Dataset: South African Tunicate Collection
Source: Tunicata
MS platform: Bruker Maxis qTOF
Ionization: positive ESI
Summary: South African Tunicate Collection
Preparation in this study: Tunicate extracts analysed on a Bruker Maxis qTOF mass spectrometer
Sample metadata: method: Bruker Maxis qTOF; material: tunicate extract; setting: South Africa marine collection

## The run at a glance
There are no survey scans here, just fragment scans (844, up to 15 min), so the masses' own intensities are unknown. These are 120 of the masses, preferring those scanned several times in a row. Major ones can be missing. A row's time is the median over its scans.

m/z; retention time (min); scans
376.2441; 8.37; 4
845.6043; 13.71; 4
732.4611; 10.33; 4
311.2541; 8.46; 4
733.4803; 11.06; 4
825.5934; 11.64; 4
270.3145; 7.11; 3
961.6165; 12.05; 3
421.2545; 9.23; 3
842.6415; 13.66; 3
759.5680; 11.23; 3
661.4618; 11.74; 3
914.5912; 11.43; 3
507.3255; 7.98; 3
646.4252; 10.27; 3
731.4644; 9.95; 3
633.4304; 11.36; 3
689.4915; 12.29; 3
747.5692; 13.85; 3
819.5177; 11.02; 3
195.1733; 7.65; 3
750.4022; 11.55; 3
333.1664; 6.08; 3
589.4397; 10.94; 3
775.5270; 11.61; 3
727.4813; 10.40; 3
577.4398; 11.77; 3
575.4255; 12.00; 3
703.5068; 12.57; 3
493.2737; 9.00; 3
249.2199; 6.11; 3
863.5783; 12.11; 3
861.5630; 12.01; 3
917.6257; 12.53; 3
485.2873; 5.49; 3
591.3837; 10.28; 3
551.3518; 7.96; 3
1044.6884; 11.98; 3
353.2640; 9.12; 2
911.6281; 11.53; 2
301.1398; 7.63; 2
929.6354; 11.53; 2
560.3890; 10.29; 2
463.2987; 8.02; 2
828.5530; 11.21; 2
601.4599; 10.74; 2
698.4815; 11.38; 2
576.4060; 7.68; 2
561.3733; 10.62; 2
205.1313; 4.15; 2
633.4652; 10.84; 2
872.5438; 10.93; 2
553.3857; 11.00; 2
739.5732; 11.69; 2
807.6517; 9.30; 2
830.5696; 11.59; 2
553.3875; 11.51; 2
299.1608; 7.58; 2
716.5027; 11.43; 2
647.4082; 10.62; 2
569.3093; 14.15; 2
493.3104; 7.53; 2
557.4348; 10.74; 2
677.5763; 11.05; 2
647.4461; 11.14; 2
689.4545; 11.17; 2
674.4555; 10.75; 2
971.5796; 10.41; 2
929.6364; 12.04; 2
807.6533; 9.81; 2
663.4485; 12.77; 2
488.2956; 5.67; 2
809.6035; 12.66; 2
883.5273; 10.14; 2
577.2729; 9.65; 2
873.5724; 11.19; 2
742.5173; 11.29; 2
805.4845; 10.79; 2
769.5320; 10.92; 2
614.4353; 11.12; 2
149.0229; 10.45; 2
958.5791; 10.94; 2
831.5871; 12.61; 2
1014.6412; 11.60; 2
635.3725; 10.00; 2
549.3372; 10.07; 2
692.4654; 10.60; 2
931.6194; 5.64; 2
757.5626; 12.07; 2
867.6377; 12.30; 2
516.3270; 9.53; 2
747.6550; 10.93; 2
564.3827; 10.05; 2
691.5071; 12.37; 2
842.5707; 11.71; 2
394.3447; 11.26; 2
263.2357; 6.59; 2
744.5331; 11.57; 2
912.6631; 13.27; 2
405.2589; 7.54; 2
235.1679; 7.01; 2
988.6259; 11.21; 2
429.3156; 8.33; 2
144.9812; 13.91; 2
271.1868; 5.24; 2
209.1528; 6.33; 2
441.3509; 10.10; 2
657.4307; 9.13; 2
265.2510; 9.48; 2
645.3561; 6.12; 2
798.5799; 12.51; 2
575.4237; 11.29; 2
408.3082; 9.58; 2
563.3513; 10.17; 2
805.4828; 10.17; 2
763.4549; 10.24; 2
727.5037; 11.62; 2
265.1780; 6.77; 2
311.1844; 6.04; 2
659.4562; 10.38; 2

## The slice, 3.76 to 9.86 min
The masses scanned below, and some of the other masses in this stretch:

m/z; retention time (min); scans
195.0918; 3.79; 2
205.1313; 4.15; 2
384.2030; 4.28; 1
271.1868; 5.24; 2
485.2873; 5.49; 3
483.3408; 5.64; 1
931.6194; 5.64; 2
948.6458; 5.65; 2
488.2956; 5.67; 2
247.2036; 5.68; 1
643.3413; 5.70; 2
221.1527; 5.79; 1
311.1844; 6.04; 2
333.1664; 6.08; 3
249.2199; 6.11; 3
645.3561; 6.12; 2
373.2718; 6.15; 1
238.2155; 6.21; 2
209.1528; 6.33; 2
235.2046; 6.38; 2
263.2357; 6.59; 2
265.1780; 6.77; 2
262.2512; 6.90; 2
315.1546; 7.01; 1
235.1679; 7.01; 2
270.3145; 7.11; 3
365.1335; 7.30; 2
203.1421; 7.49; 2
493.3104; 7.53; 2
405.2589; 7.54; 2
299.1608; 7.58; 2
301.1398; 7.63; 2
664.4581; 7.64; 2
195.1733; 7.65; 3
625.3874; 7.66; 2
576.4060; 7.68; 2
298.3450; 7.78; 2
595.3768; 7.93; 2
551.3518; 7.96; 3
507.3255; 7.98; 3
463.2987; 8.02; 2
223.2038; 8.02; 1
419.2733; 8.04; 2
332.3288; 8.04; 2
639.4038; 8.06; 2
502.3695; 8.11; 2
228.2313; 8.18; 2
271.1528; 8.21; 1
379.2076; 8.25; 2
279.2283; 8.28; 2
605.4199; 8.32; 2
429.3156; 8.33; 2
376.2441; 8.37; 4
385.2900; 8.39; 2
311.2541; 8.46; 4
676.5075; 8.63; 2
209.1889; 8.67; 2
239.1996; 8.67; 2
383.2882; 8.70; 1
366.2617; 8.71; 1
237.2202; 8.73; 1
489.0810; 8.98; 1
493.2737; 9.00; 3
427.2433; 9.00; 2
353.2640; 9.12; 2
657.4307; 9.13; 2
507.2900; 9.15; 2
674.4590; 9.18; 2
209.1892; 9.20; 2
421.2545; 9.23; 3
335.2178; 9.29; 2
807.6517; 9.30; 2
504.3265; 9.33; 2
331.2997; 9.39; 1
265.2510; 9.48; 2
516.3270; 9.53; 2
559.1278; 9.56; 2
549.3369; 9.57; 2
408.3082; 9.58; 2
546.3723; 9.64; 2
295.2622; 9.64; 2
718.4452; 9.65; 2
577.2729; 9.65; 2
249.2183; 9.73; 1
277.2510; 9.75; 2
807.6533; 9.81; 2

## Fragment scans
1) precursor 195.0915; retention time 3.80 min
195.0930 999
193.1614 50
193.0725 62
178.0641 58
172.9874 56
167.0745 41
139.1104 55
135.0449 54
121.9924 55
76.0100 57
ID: Ion formula probably C13H11N2+.

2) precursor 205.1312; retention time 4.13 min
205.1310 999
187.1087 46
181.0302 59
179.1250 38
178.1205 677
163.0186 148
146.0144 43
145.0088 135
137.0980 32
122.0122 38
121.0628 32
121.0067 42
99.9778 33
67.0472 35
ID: Likely formula C10H18N2O ([M+Na]+, ion C10H18N2NaO+). This ion alone may not settle the call. Confidence 0.91.
Peaks: 205.1310 = C10H18N2NaO+ (precursor); 178.1205 = C9H17NNaO+ (loss of HCN); 121.0628 = C6H10NaO+ (loss of C4H8N2)

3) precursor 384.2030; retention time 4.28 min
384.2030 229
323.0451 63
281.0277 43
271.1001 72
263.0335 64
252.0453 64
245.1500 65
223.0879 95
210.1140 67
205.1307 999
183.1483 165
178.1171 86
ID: No confident formula. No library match.

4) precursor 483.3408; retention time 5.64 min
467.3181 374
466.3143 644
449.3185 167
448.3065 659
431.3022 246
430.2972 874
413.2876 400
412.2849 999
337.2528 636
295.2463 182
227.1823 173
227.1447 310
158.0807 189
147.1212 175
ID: glycocholic acid, CC(CCC(=O)NCC(=O)O)C1CCC2C3C(O)CC4CC(O)CCC4(C)C3CC(O)C12C or a close isomer (C26H43NO6, [M+NH4]+). Confidence 0.92. Likely class: Steroids and steroid derivatives.
Peaks: 466.3143 = C26H44NO6+ (loss of NH3); 448.3065 = C26H42NO5+ (loss of H2O + NH3); 430.2972 = C26H40NO4+ (loss of 2 H2O + NH3); 412.2849 = C26H38NO3+; 337.2528 = C24H33O+; 227.1447 = C16H19O+; 158.0807 = C7H12NO3+
Candidates for C26H43NO6 [M+NH4]+, with the chance of each: 0.44 glycocholic acid, CC(CCC(=O)NCC(=O)O)C1CCC2C3C(O)CC4CC(O)CCC4(C)C3CC(O)C12C; 0.07 CC(CCC(=O)NCC(=O)O)C1CCC2C3(O)CCC4CC(O)CCC4(C)C3CC(O)C12C; 0.04 CC(CCC(=O)NCC(=O)O)C1CCC2C3CC(O)C4CC(O)CCC4(C)C3CC(O)C12C; 0.45 other

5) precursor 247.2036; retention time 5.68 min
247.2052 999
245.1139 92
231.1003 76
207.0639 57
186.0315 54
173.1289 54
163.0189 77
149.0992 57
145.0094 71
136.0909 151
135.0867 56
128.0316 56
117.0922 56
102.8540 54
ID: Low-mass fragments fit 117.0922 C6H13O2+. No confident formula. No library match.

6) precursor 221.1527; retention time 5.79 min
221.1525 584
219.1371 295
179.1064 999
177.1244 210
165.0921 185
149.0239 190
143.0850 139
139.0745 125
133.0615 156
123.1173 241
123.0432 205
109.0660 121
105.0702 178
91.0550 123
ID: Ion formula probably C14H21O2+. Confidence 0.81.
Peaks: 221.1525 = C14H21O2+ (precursor); 179.1064 = C11H15O2+ (loss of C3H6); 165.0921 = C10H13O2+ (loss of C4H8); 143.0850 = C11H11+; 139.0745 = C8H11O2+ (loss of C6H10); 123.1173 = C9H15+ (loss of C5H6O2); 123.0432 = C7H7O2+ (loss of C7H14); 109.0660 = C7H9O+; 105.0702 = C8H9+; 91.0550 = C7H7+

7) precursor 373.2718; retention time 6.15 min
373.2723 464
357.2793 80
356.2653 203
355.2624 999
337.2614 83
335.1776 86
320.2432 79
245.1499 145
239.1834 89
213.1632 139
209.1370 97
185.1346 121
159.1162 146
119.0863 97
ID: Ion formula probably C24H37O3+. Confidence 0.89. Likely class: Steroids and steroid derivatives.
Peaks: 373.2723 = C24H37O3+ (precursor); 355.2624 = C24H35O2+ (loss of H2O); 213.1632 = C16H21+; 159.1162 = C12H15+; 119.0863 = C9H11+

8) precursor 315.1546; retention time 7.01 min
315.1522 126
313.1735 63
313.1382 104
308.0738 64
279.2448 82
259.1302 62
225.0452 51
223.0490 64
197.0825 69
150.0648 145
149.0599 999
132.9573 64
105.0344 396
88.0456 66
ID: Ion formula probably C17H24NaO4+. Confidence 0.54.
Peaks: 259.1302 = C14H20NaO3+ (loss of C3H4O); 197.0825 = C10H13O4+; 149.0599 = C9H9O2+; 105.0344 = C7H5O+
Candidates for C17H24O4 [M+Na]+, with the chance of each: 0.36 2-octanoyloxyethyl benzoate, CCCCCCCC(=O)OCCOC(=O)c1ccccc1; 0.05 2-(2-ethylhexanoyloxy)ethyl benzoate, CCCCC(CC)C(=O)OCCOC(=O)c1ccccc1; 0.59 other

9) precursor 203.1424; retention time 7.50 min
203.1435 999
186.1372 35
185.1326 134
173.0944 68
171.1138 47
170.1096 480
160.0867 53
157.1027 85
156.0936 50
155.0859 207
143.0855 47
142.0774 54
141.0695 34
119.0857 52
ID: Composition C14H19O+; not identified further. Confidence 1.00.
Peaks: 203.1435 = C14H19O+ (precursor); 185.1326 = C14H17+ (loss of H2O); 157.1027 = C12H13+ (loss of C2H6O); 155.0859 = C12H11+; 143.0855 = C11H11+ (loss of C3H8O); 141.0695 = C11H9+; 119.0857 = C9H11+ (loss of C5H8O)

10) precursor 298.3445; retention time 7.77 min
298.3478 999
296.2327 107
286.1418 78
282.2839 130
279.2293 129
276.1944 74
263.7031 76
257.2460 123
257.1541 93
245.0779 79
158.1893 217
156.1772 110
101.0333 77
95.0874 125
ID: Ion formula probably C20H44N+. A better scan would help confirm this.

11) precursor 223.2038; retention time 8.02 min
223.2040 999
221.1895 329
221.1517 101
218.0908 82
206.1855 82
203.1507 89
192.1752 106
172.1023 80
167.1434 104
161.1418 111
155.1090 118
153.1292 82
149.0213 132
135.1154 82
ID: No confident formula. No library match.

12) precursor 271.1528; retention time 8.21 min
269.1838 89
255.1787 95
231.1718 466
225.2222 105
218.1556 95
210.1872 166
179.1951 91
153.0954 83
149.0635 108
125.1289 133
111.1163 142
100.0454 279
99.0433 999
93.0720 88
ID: Low-mass fragments fit 111.1163 C8H15+. No confident formula. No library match.

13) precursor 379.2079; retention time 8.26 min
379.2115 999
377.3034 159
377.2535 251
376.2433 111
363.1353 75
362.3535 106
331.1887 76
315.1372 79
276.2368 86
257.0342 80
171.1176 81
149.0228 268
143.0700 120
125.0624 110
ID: Low-mass fragments fit 171.1176 C13H15+. No confident formula. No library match.

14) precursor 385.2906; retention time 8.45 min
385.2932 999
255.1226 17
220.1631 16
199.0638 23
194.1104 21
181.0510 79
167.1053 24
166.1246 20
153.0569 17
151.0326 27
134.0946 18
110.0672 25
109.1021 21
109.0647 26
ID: Low-mass fragments fit 109.1021 C8H13+. No confident formula. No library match.

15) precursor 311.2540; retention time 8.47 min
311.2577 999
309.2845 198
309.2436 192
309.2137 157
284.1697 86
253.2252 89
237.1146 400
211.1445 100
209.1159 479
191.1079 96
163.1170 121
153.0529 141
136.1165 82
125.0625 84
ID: No confident formula. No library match.

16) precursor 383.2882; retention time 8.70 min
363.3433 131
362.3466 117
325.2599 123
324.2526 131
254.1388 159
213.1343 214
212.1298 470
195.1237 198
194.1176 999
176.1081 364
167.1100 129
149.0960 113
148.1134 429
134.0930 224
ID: Ion formula probably C21H39N2O4+. Confidence 0.77.
Peaks: 324.2526 = C19H34NO3+ (loss of C2H5NO); 254.1388 = C13H20NO4+; 212.1298 = C11H18NO3+; 194.1176 = C11H16NO2+; 176.1081 = C11H14NO+; 149.0960 = C10H13O+; 148.1134 = C10H14N+

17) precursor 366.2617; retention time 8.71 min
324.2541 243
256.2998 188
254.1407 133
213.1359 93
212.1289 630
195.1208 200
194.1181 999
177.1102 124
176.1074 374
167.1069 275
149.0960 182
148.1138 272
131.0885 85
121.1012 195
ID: Likely formula C21H35NO4 ([M+H]+, ion C21H36NO4+). Confidence 0.96.
Peaks: 324.2541 = C19H34NO3+ (loss of C2H2O); 254.1407 = C13H20NO4+; 212.1289 = C11H18NO3+; 194.1181 = C11H16NO2+; 176.1074 = C11H14NO+; 167.1069 = C10H15O2+; 149.0960 = C10H13O+; 121.1012 = C9H13+

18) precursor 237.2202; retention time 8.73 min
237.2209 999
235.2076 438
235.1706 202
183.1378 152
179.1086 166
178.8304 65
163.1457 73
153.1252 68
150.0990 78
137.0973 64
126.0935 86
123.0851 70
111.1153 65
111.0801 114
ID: Ion formula probably C16H29O+.

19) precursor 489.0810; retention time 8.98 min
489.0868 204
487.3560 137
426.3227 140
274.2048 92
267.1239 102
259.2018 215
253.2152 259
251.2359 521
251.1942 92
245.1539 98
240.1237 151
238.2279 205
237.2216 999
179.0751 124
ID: No confident formula. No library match.

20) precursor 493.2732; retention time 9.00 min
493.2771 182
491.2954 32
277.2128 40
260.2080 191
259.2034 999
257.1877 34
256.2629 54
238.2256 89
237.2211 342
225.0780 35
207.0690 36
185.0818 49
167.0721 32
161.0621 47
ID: Tentative formulas, best first: C26H41N2O5S+ 0.18. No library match.

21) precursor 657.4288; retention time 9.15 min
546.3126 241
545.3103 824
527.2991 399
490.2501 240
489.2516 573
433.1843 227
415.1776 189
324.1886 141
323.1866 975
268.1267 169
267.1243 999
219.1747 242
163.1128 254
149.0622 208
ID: Tentatively CC(C)(C)c1cc(CCC(=O)OCC(CO)(CO)COC(=O)CCc2cc(C(C)(C)C)c(O)c(C(C)(C)C)c2)cc(C(C)(C)C)c1O (C39H60O8, [M+H]+). Confidence 0.57. Likely class: Benzene and substituted derivatives.
Peaks: 545.3103 = C31H45O8+; 527.2991 = C31H43O7+; 489.2516 = C27H37O8+; 433.1843 = C23H29O8+; 415.1776 = C23H27O7+; 323.1866 = C18H27O5+; 267.1243 = C14H19O5+; 219.1747 = C15H23O+; 163.1128 = C11H15O+
Candidates for C39H60O8 [M+H]+, with the chance of each: 0.57 CC(C)(C)c1cc(CCC(=O)OCC(CO)(CO)COC(=O)CCc2cc(C(C)(C)C)c(O)c(C(C)(C)C)c2)cc(C(C)(C)C)c1O; 0.04 CC(C)(C)c1cc(CCC(=O)OCC(C)(COC(=O)CCc2cc(C(C)(C)C)c(O)c(C(C)(C)C)c2)C(O)O)cc(C(C)(C)C)c1O; 0.39 other

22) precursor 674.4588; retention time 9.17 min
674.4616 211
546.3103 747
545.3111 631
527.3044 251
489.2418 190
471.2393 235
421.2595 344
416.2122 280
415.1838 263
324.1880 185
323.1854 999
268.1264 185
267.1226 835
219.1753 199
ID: Comes out with scan 21, and the two masses fit one molecule, C39H60O8, as [M+H]+ there and [M+NH4]+ here. That would make the ion C39H64NO8+.
Peaks: 674.4616 = C39H64NO8+ (precursor); 546.3103 = C30H44NO8+; 545.3111 = C31H45O8+; 421.2595 = C24H37O6+; 323.1854 = C18H27O5+; 267.1226 = C14H19O5+; 219.1753 = C15H23O+

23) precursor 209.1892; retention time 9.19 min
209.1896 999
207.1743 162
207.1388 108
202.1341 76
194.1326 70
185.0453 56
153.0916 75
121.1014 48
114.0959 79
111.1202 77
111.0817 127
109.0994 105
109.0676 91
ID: Ion formula probably C14H25O+.

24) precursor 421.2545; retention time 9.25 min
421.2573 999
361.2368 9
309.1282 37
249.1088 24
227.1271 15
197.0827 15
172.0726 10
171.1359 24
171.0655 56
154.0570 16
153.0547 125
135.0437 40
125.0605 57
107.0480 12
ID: Ion formula probably C22H38NaO6+. Confidence 0.66.
Peaks: 421.2573 = C22H38NaO6+ (precursor); 361.2368 = C20H34NaO4+ (loss of C2H4O2); 249.1088 = C12H18NaO4+; 197.0827 = C10H13O4+; 171.0655 = C8H11O4+; 153.0547 = C8H9O3+; 135.0437 = C8H7O2+; 125.0605 = C7H9O2+

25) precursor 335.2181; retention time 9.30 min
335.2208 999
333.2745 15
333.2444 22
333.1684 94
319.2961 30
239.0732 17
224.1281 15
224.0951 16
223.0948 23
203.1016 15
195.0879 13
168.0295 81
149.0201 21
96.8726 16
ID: Ion formula probably C18H32NaO4+. This ion alone may not settle the call.

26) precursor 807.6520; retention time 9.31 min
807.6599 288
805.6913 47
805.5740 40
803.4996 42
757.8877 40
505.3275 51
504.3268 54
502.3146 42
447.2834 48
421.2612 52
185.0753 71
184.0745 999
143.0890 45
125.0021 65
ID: Ion formula probably C44H92N2O8P+. Confidence 0.87. Likely class: Glycerophospholipids. A better scan would help confirm this.
Peaks: 807.6599 = C44H92N2O8P+ (precursor); 447.2834 = C18H44N2O8P+

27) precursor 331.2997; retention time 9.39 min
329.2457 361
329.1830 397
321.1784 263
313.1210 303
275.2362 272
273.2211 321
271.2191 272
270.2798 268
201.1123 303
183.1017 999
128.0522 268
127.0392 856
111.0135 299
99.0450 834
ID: Precursor loses C4H8 to 275.2362. Low-mass fragments fit 99.0450 C5H7O2+. No confident formula. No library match.

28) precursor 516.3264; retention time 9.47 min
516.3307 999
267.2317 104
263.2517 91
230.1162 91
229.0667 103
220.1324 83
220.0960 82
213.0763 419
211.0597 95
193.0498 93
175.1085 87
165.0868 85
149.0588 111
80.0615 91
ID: Likely formula C28H47NO6 ([M+Na]+, ion C28H47NNaO6+). A better scan would help confirm this. Confidence 0.72.
Peaks: 516.3307 = C28H47NNaO6+ (precursor); 213.0763 = C10H13O5+; 193.0498 = C10H9O4+; 175.1085 = C10H16NaO+

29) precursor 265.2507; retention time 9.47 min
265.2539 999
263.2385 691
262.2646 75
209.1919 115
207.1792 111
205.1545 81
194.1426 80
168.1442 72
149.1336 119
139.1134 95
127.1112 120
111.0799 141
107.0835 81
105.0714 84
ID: Ion formula probably C18H33O+. A better scan would help confirm this.

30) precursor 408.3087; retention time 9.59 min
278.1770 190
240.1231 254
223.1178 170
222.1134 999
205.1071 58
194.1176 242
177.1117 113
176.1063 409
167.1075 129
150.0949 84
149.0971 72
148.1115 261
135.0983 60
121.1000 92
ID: Likely formula C24H41NO4 ([M+H]+, ion C24H42NO4+). Confidence 0.84.
Peaks: 278.1770 = C16H24NO3+; 240.1231 = C12H18NO4+; 222.1134 = C12H16NO3+; 194.1176 = C11H16NO2+; 176.1063 = C11H14NO+; 167.1075 = C10H15O2+; 149.0971 = C10H13O+; 148.1115 = C10H14N+

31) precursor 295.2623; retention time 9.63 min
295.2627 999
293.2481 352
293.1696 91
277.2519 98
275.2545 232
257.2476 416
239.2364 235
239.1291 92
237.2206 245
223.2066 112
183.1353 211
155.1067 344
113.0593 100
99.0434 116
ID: Ion formula probably C19H35O2+.

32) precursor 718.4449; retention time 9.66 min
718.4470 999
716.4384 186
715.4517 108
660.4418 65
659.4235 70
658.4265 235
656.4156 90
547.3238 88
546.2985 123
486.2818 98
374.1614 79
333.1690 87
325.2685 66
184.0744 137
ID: PC 32:8, C40H64NO8P, [M+H]+; phosphatidylcholine by its class-specific fragments. Only the total of carbons and double bonds is known.
Peaks: 718.4470 = C40H65NO8P+ (precursor); 660.4418 = C38H63NO6P+ (loss of C2H2O2); 658.4265 = C38H61NO6P+ (loss of C2H4O2); 546.2985 = C30H45NO6P+; 486.2818 = C28H41NO4P+; 184.0744 = C5H15NO4P+

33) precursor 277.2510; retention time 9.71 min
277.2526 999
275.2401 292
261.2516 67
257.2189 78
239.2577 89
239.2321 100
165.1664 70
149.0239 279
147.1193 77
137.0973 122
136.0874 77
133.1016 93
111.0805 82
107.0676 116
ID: Ion formula probably C19H33O+. A better scan would help confirm this.

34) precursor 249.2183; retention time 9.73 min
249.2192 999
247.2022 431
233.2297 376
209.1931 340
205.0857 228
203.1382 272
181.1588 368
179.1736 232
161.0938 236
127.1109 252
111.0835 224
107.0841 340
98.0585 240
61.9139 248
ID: Composition C15H30NaO+; not identified further. This ion alone may not settle the call.

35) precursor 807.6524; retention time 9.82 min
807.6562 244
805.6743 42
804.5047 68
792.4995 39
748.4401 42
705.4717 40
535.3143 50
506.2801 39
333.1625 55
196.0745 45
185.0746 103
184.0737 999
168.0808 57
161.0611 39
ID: Ion formula probably C44H92N2O8P+. Confidence 0.68.
Peaks: 807.6562 = C44H92N2O8P+ (precursor); 184.0737 = C5H15NO4P+; 168.0808 = C12H10N+

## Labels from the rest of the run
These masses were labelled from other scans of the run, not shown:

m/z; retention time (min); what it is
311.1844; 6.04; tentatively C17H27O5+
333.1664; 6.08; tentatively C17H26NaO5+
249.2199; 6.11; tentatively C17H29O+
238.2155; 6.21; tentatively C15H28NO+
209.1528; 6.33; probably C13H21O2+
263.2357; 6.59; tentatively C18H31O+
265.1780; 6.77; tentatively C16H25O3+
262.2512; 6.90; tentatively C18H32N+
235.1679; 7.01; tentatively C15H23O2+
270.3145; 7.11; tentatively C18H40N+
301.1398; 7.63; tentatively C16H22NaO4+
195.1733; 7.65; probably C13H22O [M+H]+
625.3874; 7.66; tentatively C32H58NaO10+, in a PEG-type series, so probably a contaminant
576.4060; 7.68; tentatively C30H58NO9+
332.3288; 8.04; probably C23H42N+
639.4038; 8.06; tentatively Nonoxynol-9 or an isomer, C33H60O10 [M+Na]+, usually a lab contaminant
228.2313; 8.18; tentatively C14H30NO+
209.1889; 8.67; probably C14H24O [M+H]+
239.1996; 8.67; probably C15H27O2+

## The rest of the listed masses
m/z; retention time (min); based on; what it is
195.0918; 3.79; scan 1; tentatively C13H11N2+
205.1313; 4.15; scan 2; probably C10H18N2O [M+Na]+
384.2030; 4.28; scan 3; unknown
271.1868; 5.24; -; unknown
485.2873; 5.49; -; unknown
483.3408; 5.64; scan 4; glycocholic acid or an isomer, C26H43NO6 [M+NH4]+
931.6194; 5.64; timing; probably [2M+H]+ of the molecule that gives 483.3408 (glycocholic acid or an isomer)
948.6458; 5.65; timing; probably [2M+NH4]+ of the molecule that gives 483.3408 (glycocholic acid or an isomer)
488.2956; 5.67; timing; probably [M+Na]+ of the molecule that gives 483.3408 (glycocholic acid or an isomer)
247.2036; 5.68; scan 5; unknown
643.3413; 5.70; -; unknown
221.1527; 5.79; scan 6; tentatively C14H21O2+
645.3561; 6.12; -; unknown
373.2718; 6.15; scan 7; tentatively C24H37O3+
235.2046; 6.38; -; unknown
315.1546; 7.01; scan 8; tentatively C17H24NaO4+
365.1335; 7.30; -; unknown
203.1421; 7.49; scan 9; C14H19O+
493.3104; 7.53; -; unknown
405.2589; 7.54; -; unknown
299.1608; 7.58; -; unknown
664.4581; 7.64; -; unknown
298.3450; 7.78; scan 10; tentatively C20H44N+
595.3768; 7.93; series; likely an ethoxylated polymer, in a series with steps of C2H4O
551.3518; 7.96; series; likely an ethoxylated polymer, in a series with steps of C2H4O
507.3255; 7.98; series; likely an ethoxylated polymer, in a series with steps of C2H4O
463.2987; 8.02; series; likely an ethoxylated polymer, in a series with steps of C2H4O
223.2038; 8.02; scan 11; unknown
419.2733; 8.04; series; likely an ethoxylated polymer, in a series with steps of C2H4O
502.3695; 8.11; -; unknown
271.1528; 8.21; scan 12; unknown
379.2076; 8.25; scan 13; unknown
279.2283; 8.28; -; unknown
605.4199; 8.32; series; likely an ethoxylated polymer, in a series with steps of C2H4O
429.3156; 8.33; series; likely an ethoxylated polymer, in a series with steps of C2H4O
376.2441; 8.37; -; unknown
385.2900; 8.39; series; likely an ethoxylated polymer, in a series with steps of C2H4O
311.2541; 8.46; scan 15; unknown
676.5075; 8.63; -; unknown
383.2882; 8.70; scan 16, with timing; probably [M+NH4]+ of the molecule that gives 366.2617 (C21H35NO4)
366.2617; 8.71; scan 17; probably C21H35NO4 [M+H]+
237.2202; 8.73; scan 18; tentatively C16H29O+
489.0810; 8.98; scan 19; unknown
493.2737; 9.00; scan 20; unknown
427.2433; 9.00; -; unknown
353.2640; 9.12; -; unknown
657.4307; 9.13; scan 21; tentatively CC(C)(C)c1cc(CCC(=O)OCC(CO)(CO)COC(=O)CCc2cc(C(C)(C)C)c(O)c(C(C)(C)C)c2)cc(C(C)(C)C)c1O, C39H60O8 [M+H]+, usually a lab contaminant
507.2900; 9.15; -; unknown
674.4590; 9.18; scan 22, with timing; probably [M+NH4]+ of the molecule that gives 657.4307 (C39H60O8), usually a lab contaminant
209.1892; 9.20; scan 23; tentatively C14H25O+
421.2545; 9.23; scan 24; tentatively C22H38NaO6+
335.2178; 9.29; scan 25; tentatively C18H32NaO4+
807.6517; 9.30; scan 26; tentatively C44H92N2O8P+
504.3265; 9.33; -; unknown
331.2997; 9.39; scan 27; unknown
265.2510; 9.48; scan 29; tentatively C18H33O+
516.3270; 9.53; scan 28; probably C28H47NO6 [M+Na]+
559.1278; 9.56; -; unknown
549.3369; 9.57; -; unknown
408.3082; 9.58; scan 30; probably C24H41NO4 [M+H]+
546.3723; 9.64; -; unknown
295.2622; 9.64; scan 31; tentatively C19H35O2+
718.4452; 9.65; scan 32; PC 32:8, C40H64NO8P [M+H]+
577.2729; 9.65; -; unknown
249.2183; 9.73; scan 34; probably C15H30NaO+
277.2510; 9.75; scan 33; tentatively C19H33O+
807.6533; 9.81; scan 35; tentatively C44H92N2O8P+

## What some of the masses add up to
- At 5.64 min, 4 masses probably come from one molecule, glycocholic acid or an isomer (C26H43NO6): 483.3408 [M+NH4]+, 488.2956 [M+Na]+, 931.6194 [2M+H]+ and 948.6458 [2M+NH4]+.
- At 8.71 min, 2 masses probably come from one molecule, C21H35NO4: 366.2617 [M+H]+ and 383.2882 [M+NH4]+.
- At 9.13 min, 2 masses probably come from one molecule, tentatively CC(C)(C)c1cc(CCC(=O)OCC(CO)(CO)COC(=O)CCc2cc(C(C)(C)C)c(O)c(C(C)(C)C)c2)cc(C(C)(C)C)c1O (C39H60O8), usually a lab contaminant: 657.4307 [M+H]+ and 674.4590 [M+NH4]+.